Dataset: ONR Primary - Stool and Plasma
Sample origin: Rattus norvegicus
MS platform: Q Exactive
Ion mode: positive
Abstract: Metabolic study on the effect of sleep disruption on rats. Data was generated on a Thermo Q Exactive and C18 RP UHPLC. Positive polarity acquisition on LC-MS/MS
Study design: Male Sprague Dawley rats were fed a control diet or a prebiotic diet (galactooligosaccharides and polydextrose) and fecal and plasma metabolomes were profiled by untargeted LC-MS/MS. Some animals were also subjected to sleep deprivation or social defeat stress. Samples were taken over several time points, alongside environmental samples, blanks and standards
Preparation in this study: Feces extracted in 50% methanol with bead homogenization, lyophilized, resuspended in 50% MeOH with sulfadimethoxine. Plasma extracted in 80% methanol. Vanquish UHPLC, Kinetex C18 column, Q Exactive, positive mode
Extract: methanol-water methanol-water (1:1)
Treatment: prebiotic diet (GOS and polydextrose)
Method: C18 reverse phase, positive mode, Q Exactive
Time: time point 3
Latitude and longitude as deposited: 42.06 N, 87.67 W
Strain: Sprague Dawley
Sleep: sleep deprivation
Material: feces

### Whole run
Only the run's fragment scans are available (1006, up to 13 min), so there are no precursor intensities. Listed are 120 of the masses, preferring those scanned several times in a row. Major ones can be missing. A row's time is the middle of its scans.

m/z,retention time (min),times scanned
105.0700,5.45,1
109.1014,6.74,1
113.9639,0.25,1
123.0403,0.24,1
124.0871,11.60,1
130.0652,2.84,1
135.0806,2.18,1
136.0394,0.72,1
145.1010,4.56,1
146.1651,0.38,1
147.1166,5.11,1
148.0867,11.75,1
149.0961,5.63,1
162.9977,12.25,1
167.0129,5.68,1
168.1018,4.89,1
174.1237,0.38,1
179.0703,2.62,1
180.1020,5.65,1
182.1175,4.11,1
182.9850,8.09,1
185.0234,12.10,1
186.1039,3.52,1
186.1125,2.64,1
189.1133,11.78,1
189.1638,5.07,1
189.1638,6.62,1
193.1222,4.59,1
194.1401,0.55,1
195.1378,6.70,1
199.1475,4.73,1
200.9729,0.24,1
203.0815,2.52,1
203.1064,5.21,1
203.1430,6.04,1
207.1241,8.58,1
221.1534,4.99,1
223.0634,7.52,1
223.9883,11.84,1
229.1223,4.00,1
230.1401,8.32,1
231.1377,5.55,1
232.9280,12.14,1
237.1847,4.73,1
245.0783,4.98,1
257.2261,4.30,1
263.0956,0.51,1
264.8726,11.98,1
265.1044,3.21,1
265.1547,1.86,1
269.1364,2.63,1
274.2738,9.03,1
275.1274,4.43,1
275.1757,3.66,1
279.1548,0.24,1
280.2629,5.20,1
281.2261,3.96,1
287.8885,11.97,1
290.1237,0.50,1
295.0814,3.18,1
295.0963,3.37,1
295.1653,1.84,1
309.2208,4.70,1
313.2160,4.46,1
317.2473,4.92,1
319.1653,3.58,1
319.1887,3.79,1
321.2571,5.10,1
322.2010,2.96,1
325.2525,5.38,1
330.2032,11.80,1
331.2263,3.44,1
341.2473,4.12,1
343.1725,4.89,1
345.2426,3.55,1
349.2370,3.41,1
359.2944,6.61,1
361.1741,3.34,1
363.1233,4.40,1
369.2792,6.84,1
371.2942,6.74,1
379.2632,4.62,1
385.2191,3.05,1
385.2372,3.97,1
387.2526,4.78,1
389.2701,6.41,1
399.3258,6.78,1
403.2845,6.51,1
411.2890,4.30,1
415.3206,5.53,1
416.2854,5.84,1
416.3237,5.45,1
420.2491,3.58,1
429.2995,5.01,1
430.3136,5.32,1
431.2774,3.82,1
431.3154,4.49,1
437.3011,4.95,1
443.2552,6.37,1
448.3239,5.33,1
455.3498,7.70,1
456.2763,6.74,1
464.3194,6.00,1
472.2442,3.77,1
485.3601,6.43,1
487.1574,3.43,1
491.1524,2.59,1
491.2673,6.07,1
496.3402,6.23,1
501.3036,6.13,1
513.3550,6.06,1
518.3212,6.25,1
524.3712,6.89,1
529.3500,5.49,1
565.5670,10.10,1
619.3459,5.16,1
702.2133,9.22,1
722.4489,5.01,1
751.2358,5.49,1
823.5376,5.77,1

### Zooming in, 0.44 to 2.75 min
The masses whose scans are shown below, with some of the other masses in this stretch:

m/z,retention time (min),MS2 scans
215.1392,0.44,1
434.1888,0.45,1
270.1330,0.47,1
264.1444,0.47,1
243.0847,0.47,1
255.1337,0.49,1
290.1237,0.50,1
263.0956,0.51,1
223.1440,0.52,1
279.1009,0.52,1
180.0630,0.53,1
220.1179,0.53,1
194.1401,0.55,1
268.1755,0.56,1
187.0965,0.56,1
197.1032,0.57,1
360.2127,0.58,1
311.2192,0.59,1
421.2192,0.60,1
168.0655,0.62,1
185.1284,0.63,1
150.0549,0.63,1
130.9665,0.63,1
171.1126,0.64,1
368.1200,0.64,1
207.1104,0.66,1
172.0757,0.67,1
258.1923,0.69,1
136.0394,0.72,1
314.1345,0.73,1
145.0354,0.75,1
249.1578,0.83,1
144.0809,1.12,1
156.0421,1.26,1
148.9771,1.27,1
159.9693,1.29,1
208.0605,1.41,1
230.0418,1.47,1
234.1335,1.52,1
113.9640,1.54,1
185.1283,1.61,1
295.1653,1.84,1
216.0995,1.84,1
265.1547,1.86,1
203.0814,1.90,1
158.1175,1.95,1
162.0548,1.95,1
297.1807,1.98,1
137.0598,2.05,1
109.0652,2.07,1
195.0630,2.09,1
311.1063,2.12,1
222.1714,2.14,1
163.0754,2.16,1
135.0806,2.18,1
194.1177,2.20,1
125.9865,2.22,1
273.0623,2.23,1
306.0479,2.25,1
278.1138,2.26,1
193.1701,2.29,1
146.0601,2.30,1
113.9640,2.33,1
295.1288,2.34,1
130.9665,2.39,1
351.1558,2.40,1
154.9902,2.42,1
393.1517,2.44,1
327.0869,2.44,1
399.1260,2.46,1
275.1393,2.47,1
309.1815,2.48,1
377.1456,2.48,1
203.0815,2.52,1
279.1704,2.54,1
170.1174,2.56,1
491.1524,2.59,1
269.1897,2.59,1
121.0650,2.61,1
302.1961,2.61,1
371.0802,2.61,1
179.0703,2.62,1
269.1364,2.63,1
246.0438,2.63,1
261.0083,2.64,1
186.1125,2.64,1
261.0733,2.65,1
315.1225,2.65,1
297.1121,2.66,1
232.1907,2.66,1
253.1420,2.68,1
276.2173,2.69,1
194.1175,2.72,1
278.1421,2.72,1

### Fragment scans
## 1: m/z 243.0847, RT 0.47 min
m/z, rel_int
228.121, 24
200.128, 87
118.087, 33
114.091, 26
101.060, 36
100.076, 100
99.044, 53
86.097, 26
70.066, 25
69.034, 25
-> Fragments with one fitting formula: 101.060 C5H9O2+, 100.076 C5H10NO+, 99.044 C5H7O2+.

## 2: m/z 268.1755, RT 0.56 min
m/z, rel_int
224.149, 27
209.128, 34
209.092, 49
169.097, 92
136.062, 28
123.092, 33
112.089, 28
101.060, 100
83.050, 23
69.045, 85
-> Tentative composition C11H26NO6+. Another ion of the same compound would help confirm this.

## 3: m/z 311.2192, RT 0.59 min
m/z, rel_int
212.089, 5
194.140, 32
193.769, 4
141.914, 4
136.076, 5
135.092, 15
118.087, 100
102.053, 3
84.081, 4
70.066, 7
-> Tentative composition C14H27N6O2+. Another ion of the same compound would help confirm this.
Fragment ions:
70.066 C4H8N+
118.087 C5H12NO2+
135.092 C8H11N2+
136.076 C8H10NO+
194.140 C9H16N5+

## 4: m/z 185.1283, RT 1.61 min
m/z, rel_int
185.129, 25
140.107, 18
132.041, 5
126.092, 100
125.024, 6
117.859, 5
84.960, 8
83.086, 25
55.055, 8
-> C9H17N2O2+; most likely C9H16N2O2 as [M+H]+. No structure assigned.
Fragment ions:
55.055 C4H7+
83.086 C6H11+
126.092 C7H12NO+
140.107 C8H14NO+
185.129 C9H17N2O2+ (precursor)

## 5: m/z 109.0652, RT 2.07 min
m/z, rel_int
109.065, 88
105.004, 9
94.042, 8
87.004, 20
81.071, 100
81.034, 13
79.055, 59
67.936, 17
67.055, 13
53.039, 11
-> Composition C7H9O+; not identified further.
Fragment ions:
53.039 C4H5+
67.055 C5H7+
79.055 C6H7+
81.034 C5H5O+
81.071 C6H9+
109.065 C7H9O+ (precursor)

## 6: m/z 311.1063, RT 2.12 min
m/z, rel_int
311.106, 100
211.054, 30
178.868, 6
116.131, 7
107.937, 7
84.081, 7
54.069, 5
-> Formula candidates: C14H19N2O4S+, score 0.24. Fragments with one fitting formula: 84.081 C5H10N+. Commonly read as 84.081 (lysine or pipecolate immonium), though other structures fit.

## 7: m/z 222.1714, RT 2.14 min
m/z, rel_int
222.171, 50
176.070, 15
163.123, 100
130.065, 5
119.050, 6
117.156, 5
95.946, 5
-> C11H20N5+; most likely C11H19N5 as [M+H]+. No structure assigned. A better scan would help confirm this.
Fragment ions:
163.123 C10H15N2+
222.171 C11H20N5+ (precursor)

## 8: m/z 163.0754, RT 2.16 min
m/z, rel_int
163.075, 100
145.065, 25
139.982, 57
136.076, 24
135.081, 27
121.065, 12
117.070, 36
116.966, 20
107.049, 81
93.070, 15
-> Composition C10H11O2+; not identified further.
Fragment ions:
93.070 C7H9+
107.049 C7H7O+
117.070 C9H9+
121.065 C8H9O+
135.081 C9H11O+
145.065 C10H9O+
163.075 C10H11O2+ (precursor)

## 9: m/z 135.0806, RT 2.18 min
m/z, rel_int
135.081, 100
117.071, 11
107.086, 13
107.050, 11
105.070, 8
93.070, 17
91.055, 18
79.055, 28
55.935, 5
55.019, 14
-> Composition C9H11O+; not identified further.
Fragment ions:
55.019 C3H3O+
79.055 C6H7+
91.055 C7H7+
93.070 C7H9+
105.070 C8H9+
107.050 C7H7O+
107.086 C8H11+
117.071 C9H9+
135.081 C9H11O+ (precursor)

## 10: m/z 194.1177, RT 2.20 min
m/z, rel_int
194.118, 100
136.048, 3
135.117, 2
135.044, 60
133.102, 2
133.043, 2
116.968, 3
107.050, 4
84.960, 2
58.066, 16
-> Tentatively (4-carboxyphenyl)methyl-trimethylazanium, C[N+](C)(C)Cc1ccc(C(=O)O)cc1 (C11H16NO2, [M]+).
Candidates for C11H16NO2 [M]+, with the chance of each:
(4-carboxyphenyl)methyl-trimethylazanium, C[N+](C)(C)Cc1ccc(C(=O)O)cc1, p=0.57
(3-carboxyphenyl)methyl-trimethylazanium, C[N+](C)(C)Cc1cccc(C(=O)O)c1, p=0.06
something else, p=0.37
Fragment ions:
58.066 C3H8N+
107.050 C7H7O+
135.044 C8H7O2+
194.118 C11H16NO2+ (precursor)

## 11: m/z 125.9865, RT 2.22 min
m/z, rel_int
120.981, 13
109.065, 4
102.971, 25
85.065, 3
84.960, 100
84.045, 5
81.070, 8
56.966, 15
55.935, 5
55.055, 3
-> Probably not a sample metabolite as such: calcium adduct ion, CaC3H4NO2+.

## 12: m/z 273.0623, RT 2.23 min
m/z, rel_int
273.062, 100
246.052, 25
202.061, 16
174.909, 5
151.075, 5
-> Tentative composition C12H9N4O4+. A better scan would help confirm this.
Candidates for C12H8N4O4 [M+H]+, with the chance of each:
10-methyl-2,4-dioxobenzo[g]pteridine-7-carboxylic acid, Cn1c2nc(=O)[nH]c(=O)c-2nc2cc(C(=O)O)ccc21, p=0.07
8-methyl-2,4-dioxo-1H-benzo[g]pteridine-7-carboxylic acid, Cc1cc2nc3[nH]c(=O)[nH]c(=O)c3nc2cc1C(=O)O, p=0.04
7-methyl-2,4-dioxo-1H-benzo[g]pteridine-8-carboxylic acid, Cc1cc2nc3c(=O)[nH]c(=O)[nH]c3nc2cc1C(=O)O, p=0.03
something else, p=0.86
Fragment ions:
202.061 C10H8N3O2+
246.052 C11H8N3O4+
273.062 C12H9N4O4+ (precursor)

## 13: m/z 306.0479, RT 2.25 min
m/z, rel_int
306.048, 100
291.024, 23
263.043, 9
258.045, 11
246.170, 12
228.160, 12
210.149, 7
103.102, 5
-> Losses from the precursor: HNCO to 263.043, CH4S to 258.045.

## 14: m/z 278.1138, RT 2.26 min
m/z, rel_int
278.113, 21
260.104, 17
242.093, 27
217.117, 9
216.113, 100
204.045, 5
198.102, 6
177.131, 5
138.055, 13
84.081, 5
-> C13H16N3O4+; most likely C13H15N3O4 as [M+H]+. No structure assigned.
Fragment ions:
84.081 C5H10N+
138.055 C7H8NO2+
216.113 C12H14N3O+
242.093 C13H12N3O2+
260.104 C13H14N3O3+
278.113 C13H16N3O4+ (precursor)

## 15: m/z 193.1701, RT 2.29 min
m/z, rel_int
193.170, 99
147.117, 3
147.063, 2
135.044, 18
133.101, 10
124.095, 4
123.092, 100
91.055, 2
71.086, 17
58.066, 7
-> Tentative composition C12H21N2+.
Fragment ions:
58.066 C3H8N+
71.086 C5H11+
123.092 C7H11N2+
133.101 C10H13+
193.170 C12H21N2+ (precursor)

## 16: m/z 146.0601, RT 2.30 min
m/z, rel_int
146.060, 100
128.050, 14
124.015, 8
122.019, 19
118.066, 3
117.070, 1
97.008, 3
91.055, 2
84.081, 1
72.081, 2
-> Composition C9H8NO+; not identified further.

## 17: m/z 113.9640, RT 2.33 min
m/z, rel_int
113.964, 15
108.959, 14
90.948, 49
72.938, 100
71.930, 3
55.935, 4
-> Probably not a sample metabolite as such: iron adduct ion, FeC2H4NO+.

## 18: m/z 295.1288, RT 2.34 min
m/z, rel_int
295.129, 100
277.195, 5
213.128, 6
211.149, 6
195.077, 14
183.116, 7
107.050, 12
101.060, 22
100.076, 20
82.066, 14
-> C14H19N2O5+; most likely C14H18N2O5 as [M+H]+. No structure assigned.
Fragment ions:
82.066 C5H8N+
100.076 C5H10NO+
101.060 C5H9O2+
107.050 C7H7O+
195.077 C9H11N2O3+
295.129 C14H19N2O5+ (precursor)

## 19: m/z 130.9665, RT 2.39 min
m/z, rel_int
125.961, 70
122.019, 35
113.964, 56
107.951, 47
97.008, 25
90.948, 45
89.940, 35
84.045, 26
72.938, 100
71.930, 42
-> Probably not a sample metabolite as such: iron adduct ion, FeC2H5NO2+.

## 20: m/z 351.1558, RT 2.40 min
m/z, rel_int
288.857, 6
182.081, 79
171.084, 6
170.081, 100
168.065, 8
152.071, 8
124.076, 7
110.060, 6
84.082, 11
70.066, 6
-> Formula candidates: C17H23N2O6+, score 0.18. Fragments with one fitting formula: 170.081 C8H12NO3+, 168.065 C8H10NO3+, 152.071 C8H10NO2+, 124.076 C7H10NO+, 110.060 C6H8NO+, 70.066 C4H8N+.

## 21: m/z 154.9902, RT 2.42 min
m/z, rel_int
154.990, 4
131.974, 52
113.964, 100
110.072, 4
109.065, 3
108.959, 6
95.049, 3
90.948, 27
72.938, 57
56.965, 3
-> Reads as inorganic or metal-containing ion.

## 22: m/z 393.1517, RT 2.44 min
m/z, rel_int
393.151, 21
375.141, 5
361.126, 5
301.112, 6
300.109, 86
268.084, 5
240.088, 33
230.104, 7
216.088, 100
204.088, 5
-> Tentatively COC(=O)NC(C(=O)OC)C(O)Cc1c(C)nc2n(C)c3nc[nH]c3c(=O)n12 (C16H20N6O6, [M+H]+). Class: Carboxylic acids and derivatives.
Candidates for C16H20N6O6 [M+H]+, with the chance of each:
COC(=O)NC(C(=O)OC)C(O)Cc1c(C)nc2n(C)c3nc[nH]c3c(=O)n12, p=0.67
COC(=O)NC(CC(O)c1c(C)nc2n(C)c3nc[nH]c3c(=O)n12)C(=O)OC (in silico), p=0.03
something else, p=0.30
Fragment ions:
230.104 C11H12N5O+
268.084 C13H10N5O2+
300.109 C14H14N5O3+
361.126 C15H17N6O5+
375.141 C16H19N6O5+
393.151 C16H21N6O6+ (precursor)

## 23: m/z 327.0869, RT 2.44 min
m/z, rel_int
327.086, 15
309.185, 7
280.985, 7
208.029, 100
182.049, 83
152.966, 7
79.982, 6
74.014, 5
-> Tentatively CSc1nc(NC(=O)NC(C(=O)O)C(C)O)c2[nH]cnc2n1 (C11H14N6O4S, [M+H]+).
Candidates for C11H14N6O4S [M+H]+, with the chance of each:
CSc1nc(NC(=O)NC(C(=O)O)C(C)O)c2[nH]cnc2n1, p=0.52
something else, p=0.48
Fragment ions:
208.029 C7H6N5OS+
327.086 C11H15N6O4S+ (precursor)

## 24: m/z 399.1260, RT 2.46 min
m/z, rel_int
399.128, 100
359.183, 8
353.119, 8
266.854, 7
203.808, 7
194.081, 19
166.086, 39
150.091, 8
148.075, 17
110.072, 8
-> Likely Riboflavin, Cc1cc2nc3c(=O)[nH]c(=O)nc-3n(CC(O)C(O)C(O)CO)c2cc1C (C17H20N4O6, [M+Na]+). A better scan would help confirm this.
Candidates for C17H20N4O6 [M+Na]+, with the chance of each:
Riboflavin, Cc1cc2nc3c(=O)[nH]c(=O)nc-3n(CC(O)C(O)C(O)CO)c2cc1C, p=0.73
something else, p=0.27
Fragment ions:
110.072 C5H8N3+
148.075 C9H10NO+
150.091 C9H12NO+
166.086 C9H12NO2+
194.081 C10H12NO3+
399.128 C17H20N4NaO6+ (precursor)

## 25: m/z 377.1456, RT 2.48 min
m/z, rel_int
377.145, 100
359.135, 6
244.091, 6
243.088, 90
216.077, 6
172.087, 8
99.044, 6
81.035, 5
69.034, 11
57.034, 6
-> Appears at about the same time as scan 24, and together they fit one molecule, C17H20N4O6, as [M+Na]+ there and [M+H]+ here. Neutral formula C17H20N4O6 ([M+H]+); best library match Riboflavin, SMILES Cc1cc2nc3c(=O)[nH]c(=O)nc-3n(CC(O)C(O)C(O)CO)c2cc1C.
Fragment ions:
57.034 C3H5O+
69.034 C4H5O+
81.035 C5H5O+
99.044 C5H7O2+
172.087 C10H10N3+
216.077 C11H10N3O2+
359.135 C17H19N4O5+
377.145 C17H21N4O6+ (precursor)

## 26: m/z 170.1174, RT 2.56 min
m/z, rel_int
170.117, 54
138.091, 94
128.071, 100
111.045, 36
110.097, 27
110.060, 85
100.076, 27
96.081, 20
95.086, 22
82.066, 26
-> Composition C9H16NO2+; not identified further.
Fragment ions:
82.066 C5H8N+
95.086 C7H11+
96.081 C6H10N+
100.076 C5H10NO+
110.060 C6H8NO+
110.097 C7H12N+
111.045 C6H7O2+
128.071 C6H10NO2+
138.091 C8H12NO+
170.117 C9H16NO2+ (precursor)

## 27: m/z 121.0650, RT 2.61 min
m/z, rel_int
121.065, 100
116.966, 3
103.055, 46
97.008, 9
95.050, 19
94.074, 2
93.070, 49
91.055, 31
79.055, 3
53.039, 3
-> Composition C8H9O+; not identified further.
Fragment ions:
53.039 C4H5+
79.055 C6H7+
91.055 C7H7+
93.070 C7H9+
95.050 C6H7O+
103.055 C8H7+
121.065 C8H9O+ (precursor)

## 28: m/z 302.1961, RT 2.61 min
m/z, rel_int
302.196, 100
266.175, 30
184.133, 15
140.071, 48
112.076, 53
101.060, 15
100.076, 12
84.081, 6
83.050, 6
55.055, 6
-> C15H28NO5+; most likely C15H27NO5 as [M+H]+. No structure assigned.
Fragment ions:
55.055 C4H7+
83.050 C5H7O+
84.081 C5H10N+
100.076 C5H10NO+
101.060 C5H9O2+
112.076 C6H10NO+
140.071 C7H10NO2+
184.133 C10H18NO2+
266.175 C15H24NO3+
302.196 C15H28NO5+ (precursor)

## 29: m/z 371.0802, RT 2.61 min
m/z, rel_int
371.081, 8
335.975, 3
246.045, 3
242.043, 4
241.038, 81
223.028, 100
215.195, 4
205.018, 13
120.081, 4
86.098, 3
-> Reads as metal adduct ion.

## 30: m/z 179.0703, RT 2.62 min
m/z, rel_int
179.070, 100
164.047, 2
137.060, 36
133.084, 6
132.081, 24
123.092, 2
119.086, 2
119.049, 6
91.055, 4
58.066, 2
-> Composition C10H11O3+; not identified further. A better scan would help confirm this.
Candidates for C10H12O4 [M+H-H2O]+, with the chance of each:
4Hydroxy3MEthoxyPhenylPropionic acid, COc1cc(CCC(=O)O)ccc1O, p=0.25
COc1ccc(CCC(=O)O)cc1O, p=0.07
something else, p=0.68
Fragment ions:
91.055 C7H7+
119.049 C8H7O+
137.060 C8H9O2+
179.070 C10H11O3+ (precursor)

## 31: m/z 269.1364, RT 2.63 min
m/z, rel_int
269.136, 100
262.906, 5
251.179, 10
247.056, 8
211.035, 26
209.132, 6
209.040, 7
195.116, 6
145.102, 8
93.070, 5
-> Tentative composition C12H22NaO5+. This spectrum alone may not be enough to confirm it.

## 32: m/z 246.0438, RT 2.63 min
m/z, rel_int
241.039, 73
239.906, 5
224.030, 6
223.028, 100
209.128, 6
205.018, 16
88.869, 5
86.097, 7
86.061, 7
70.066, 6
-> Fragments with one fitting formula: 86.061 C4H8NO+, 70.066 C4H8N+.

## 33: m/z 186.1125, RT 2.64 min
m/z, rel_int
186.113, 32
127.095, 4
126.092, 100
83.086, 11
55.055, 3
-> Composition C9H16NO3+; not identified further.
Fragment ions:
83.086 C6H11+
126.092 C7H12NO+
186.113 C9H16NO3+ (precursor)

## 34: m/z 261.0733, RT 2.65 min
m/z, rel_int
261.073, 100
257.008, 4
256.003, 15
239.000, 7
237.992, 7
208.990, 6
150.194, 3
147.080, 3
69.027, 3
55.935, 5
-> Tentative composition C12H14NaO5+. Another ion of the same compound would help confirm this.

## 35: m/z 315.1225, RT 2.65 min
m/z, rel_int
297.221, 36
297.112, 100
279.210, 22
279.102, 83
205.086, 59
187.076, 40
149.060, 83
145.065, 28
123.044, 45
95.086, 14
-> C18H19O5+; most likely C18H18O5 as [M+H]+. No structure assigned.
Candidates for C18H18O5 [M+H]+, with the chance of each:
4-Hydroxyenterolactone, O=C1OCC(Cc2cccc(O)c2)C1Cc1ccc(O)c(O)c1, p=0.14
4'-Hydroxyenterolactone, O=C1OCC(Cc2ccc(O)c(O)c2)C1Cc1cccc(O)c1, p=0.11
5-Hydroxyenterolactone, O=C1OCC(Cc2cccc(O)c2)C1Cc1cc(O)cc(O)c1, p=0.05
2'-Hydroxyenterolactone, O=C1OCC(Cc2cccc(O)c2O)C1Cc1cccc(O)c1, p=0.05
2-Hydroxyenterolactone, O=C1OCC(Cc2cccc(O)c2)C1Cc1cccc(O)c1O, p=0.04
something else, p=0.61
Fragment ions:
95.086 C7H11+
123.044 C7H7O2+
145.065 C10H9O+
149.060 C9H9O2+
187.076 C12H11O2+
205.086 C12H13O3+
279.102 C18H15O3+
297.112 C18H17O4+

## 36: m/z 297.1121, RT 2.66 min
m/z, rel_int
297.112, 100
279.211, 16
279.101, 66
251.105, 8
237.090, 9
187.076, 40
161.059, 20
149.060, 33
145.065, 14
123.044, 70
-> Comes out with scan 35, and the two masses fit one molecule, C18H18O5, as [M+H]+ there and [M+H-H2O]+ here. That would make the ion C18H17O4+.
Fragment ions:
123.044 C7H7O2+
145.065 C10H9O+
149.060 C9H9O2+
161.059 C10H9O2+
187.076 C12H11O2+
279.101 C18H15O3+
297.112 C18H17O4+ (precursor)

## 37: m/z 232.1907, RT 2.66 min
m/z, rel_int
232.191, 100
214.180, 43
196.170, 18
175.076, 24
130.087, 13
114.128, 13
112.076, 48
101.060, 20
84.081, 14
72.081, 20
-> C12H26NO3+; most likely C12H25NO3 as [M+H]+. No structure assigned.
Fragment ions:
72.081 C4H10N+
84.081 C5H10N+
101.060 C5H9O2+
112.076 C6H10NO+
114.128 C7H16N+
130.087 C6H12NO2+
196.170 C12H22NO+
214.180 C12H24NO2+
232.191 C12H26NO3+ (precursor)

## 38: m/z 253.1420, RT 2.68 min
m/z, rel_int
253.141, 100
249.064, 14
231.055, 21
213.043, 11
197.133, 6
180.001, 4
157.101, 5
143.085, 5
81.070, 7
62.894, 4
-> Fragments with one fitting formula: 81.070 C6H9+.

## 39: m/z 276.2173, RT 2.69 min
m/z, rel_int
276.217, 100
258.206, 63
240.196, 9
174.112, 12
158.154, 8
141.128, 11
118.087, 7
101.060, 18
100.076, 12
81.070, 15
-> C14H30NO4+; most likely C14H29NO4 as [M+H]+. No structure assigned.
Fragment ions:
81.070 C6H9+
100.076 C5H10NO+
101.060 C5H9O2+
118.087 C5H12NO2+
141.128 C9H17O+
158.154 C9H20NO+
174.112 C8H16NO3+
240.196 C14H26NO2+
258.206 C14H28NO3+
276.217 C14H30NO4+ (precursor)

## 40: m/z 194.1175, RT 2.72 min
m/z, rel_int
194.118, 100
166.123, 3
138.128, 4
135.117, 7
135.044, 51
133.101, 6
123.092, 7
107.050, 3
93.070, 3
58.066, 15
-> Tentatively (4-carboxyphenyl)methyl-trimethylazanium, C[N+](C)(C)Cc1ccc(C(=O)O)cc1 (C11H16NO2, [M]+).
Candidates for C11H16NO2 [M]+, with the chance of each:
(4-carboxyphenyl)methyl-trimethylazanium, C[N+](C)(C)Cc1ccc(C(=O)O)cc1, p=0.52
(3-carboxyphenyl)methyl-trimethylazanium, C[N+](C)(C)Cc1cccc(C(=O)O)c1, p=0.06
something else, p=0.42
Fragment ions:
58.066 C3H8N+
93.070 C7H9+
107.050 C7H7O+
133.101 C10H13+
135.044 C8H7O2+
135.117 C10H15+
138.128 C9H16N+
166.123 C10H16NO+
194.118 C11H16NO2+ (precursor)

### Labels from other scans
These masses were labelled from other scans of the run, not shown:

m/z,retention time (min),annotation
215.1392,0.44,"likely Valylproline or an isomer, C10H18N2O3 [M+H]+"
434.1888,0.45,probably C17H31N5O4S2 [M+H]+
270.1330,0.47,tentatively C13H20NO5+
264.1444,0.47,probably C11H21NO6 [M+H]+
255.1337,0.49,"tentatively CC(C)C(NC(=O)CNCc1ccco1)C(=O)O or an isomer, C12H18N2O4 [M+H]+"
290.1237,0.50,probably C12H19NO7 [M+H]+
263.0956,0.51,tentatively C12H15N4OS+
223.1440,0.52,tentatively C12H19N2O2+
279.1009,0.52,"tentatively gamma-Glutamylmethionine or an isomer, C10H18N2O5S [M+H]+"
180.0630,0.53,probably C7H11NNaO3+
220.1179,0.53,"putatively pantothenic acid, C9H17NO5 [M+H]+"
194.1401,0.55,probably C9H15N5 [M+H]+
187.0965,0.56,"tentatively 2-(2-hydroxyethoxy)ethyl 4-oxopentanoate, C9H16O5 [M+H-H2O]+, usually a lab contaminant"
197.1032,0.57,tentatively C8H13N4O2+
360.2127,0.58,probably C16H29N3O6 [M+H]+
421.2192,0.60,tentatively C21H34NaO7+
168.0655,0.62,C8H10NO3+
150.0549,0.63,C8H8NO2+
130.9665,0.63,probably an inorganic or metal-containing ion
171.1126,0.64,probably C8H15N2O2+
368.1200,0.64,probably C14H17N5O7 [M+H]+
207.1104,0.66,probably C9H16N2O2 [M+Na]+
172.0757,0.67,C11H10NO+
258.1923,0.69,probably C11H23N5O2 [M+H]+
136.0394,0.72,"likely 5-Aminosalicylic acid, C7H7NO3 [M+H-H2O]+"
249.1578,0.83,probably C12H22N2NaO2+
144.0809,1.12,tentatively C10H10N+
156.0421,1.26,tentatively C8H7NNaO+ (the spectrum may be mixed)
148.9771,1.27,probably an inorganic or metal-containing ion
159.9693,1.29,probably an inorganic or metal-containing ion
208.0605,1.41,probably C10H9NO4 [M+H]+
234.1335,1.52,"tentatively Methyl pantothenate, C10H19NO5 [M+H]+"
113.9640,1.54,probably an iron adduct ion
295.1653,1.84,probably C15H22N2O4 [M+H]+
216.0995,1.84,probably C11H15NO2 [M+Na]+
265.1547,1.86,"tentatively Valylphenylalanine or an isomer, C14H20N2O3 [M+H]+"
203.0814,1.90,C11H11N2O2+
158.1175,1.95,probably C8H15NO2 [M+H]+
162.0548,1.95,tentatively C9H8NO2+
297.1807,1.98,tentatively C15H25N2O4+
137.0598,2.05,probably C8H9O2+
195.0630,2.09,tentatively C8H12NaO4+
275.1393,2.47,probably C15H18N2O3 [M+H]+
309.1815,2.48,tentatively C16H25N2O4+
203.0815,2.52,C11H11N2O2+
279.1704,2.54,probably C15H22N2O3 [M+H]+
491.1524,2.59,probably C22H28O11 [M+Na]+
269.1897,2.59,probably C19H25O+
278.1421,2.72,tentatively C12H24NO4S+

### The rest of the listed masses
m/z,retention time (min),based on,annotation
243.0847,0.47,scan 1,not assigned
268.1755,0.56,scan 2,tentatively C11H26NO6+
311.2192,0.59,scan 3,tentatively C14H27N6O2+
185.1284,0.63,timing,probably [M+H]+ of the molecule that gives 207.1104 (C9H16N2O2)
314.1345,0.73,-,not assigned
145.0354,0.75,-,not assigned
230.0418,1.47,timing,probably [M+Na]+ of the molecule that gives 208.0605 (C10H9NO4)
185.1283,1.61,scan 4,probably C9H16N2O2 [M+H]+
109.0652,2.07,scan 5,C7H9O+
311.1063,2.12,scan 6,not assigned
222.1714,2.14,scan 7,probably C11H19N5 [M+H]+
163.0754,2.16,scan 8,C10H11O2+
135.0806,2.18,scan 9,C9H11O+
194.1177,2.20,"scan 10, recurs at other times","tentatively (4-carboxyphenyl)methyl-trimethylazanium, C11H16NO2 [M]+, usually a lab contaminant (perhaps background, or a peak's tail)"
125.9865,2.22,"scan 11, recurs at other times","probably a calcium adduct ion (perhaps background, or a peak's tail)"
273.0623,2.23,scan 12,tentatively C12H9N4O4+
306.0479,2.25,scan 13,not assigned
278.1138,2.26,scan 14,probably C13H15N3O4 [M+H]+
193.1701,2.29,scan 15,tentatively C12H21N2+
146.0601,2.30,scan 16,probably C9H8NO+
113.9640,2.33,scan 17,probably an iron adduct ion
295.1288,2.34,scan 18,probably C14H18N2O5 [M+H]+
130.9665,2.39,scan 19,probably an iron adduct ion
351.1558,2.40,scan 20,not assigned
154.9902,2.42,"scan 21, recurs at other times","probably an inorganic or metal-containing ion (perhaps background, or a peak's tail)"
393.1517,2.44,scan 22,"tentatively COC(=O)NC(C(=O)OC)C(O)Cc1c(C)nc2n(C)c3nc[nH]c3c(=O)n12, C16H20N6O6 [M+H]+"
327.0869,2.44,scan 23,"tentatively CSc1nc(NC(=O)NC(C(=O)O)C(C)O)c2[nH]cnc2n1, C11H14N6O4S [M+H]+"
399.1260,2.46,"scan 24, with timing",probably [M+Na]+ of the molecule that gives 377.1456 (putatively Riboflavin)
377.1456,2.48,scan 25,"putatively Riboflavin, C17H20N4O6 [M+H]+"
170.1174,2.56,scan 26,C9H16NO2+
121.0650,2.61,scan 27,C8H9O+
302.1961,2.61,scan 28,probably C15H27NO5 [M+H]+
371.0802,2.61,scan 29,probably a metal adduct ion
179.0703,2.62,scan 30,probably C10H11O3+
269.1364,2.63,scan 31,tentatively C12H22NaO5+
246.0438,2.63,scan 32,not assigned
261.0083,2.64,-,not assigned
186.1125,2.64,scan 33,C9H16NO3+
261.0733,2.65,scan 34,tentatively C12H14NaO5+
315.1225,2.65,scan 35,probably C18H18O5 [M+H]+
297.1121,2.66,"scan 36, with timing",probably [M+H-H2O]+ of the molecule that gives 315.1225 (C18H18O5)
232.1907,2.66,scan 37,probably C12H25NO3 [M+H]+
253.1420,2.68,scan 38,not assigned
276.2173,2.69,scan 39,probably C14H29NO4 [M+H]+
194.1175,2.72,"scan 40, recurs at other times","tentatively (4-carboxyphenyl)methyl-trimethylazanium, C11H16NO2 [M]+, usually a lab contaminant (perhaps background, or a peak's tail)"

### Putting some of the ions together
- At 0.66 min, 2 masses probably come from one molecule, C9H16N2O2: 207.1104 [M+Na]+ and 185.1284 [M+H]+.
- At 1.41 min, 2 masses probably come from one molecule, C10H9NO4: 208.0605 [M+H]+ and 230.0418 [M+Na]+.
- At 2.48 min, 2 masses probably come from one molecule, putatively Riboflavin (C17H20N4O6): 377.1456 [M+H]+ and 399.1260 [M+Na]+.
- At 2.65 min, 2 masses probably come from one molecule, C18H18O5: 315.1225 [M+H]+ and 297.1121 [M+H-H2O]+.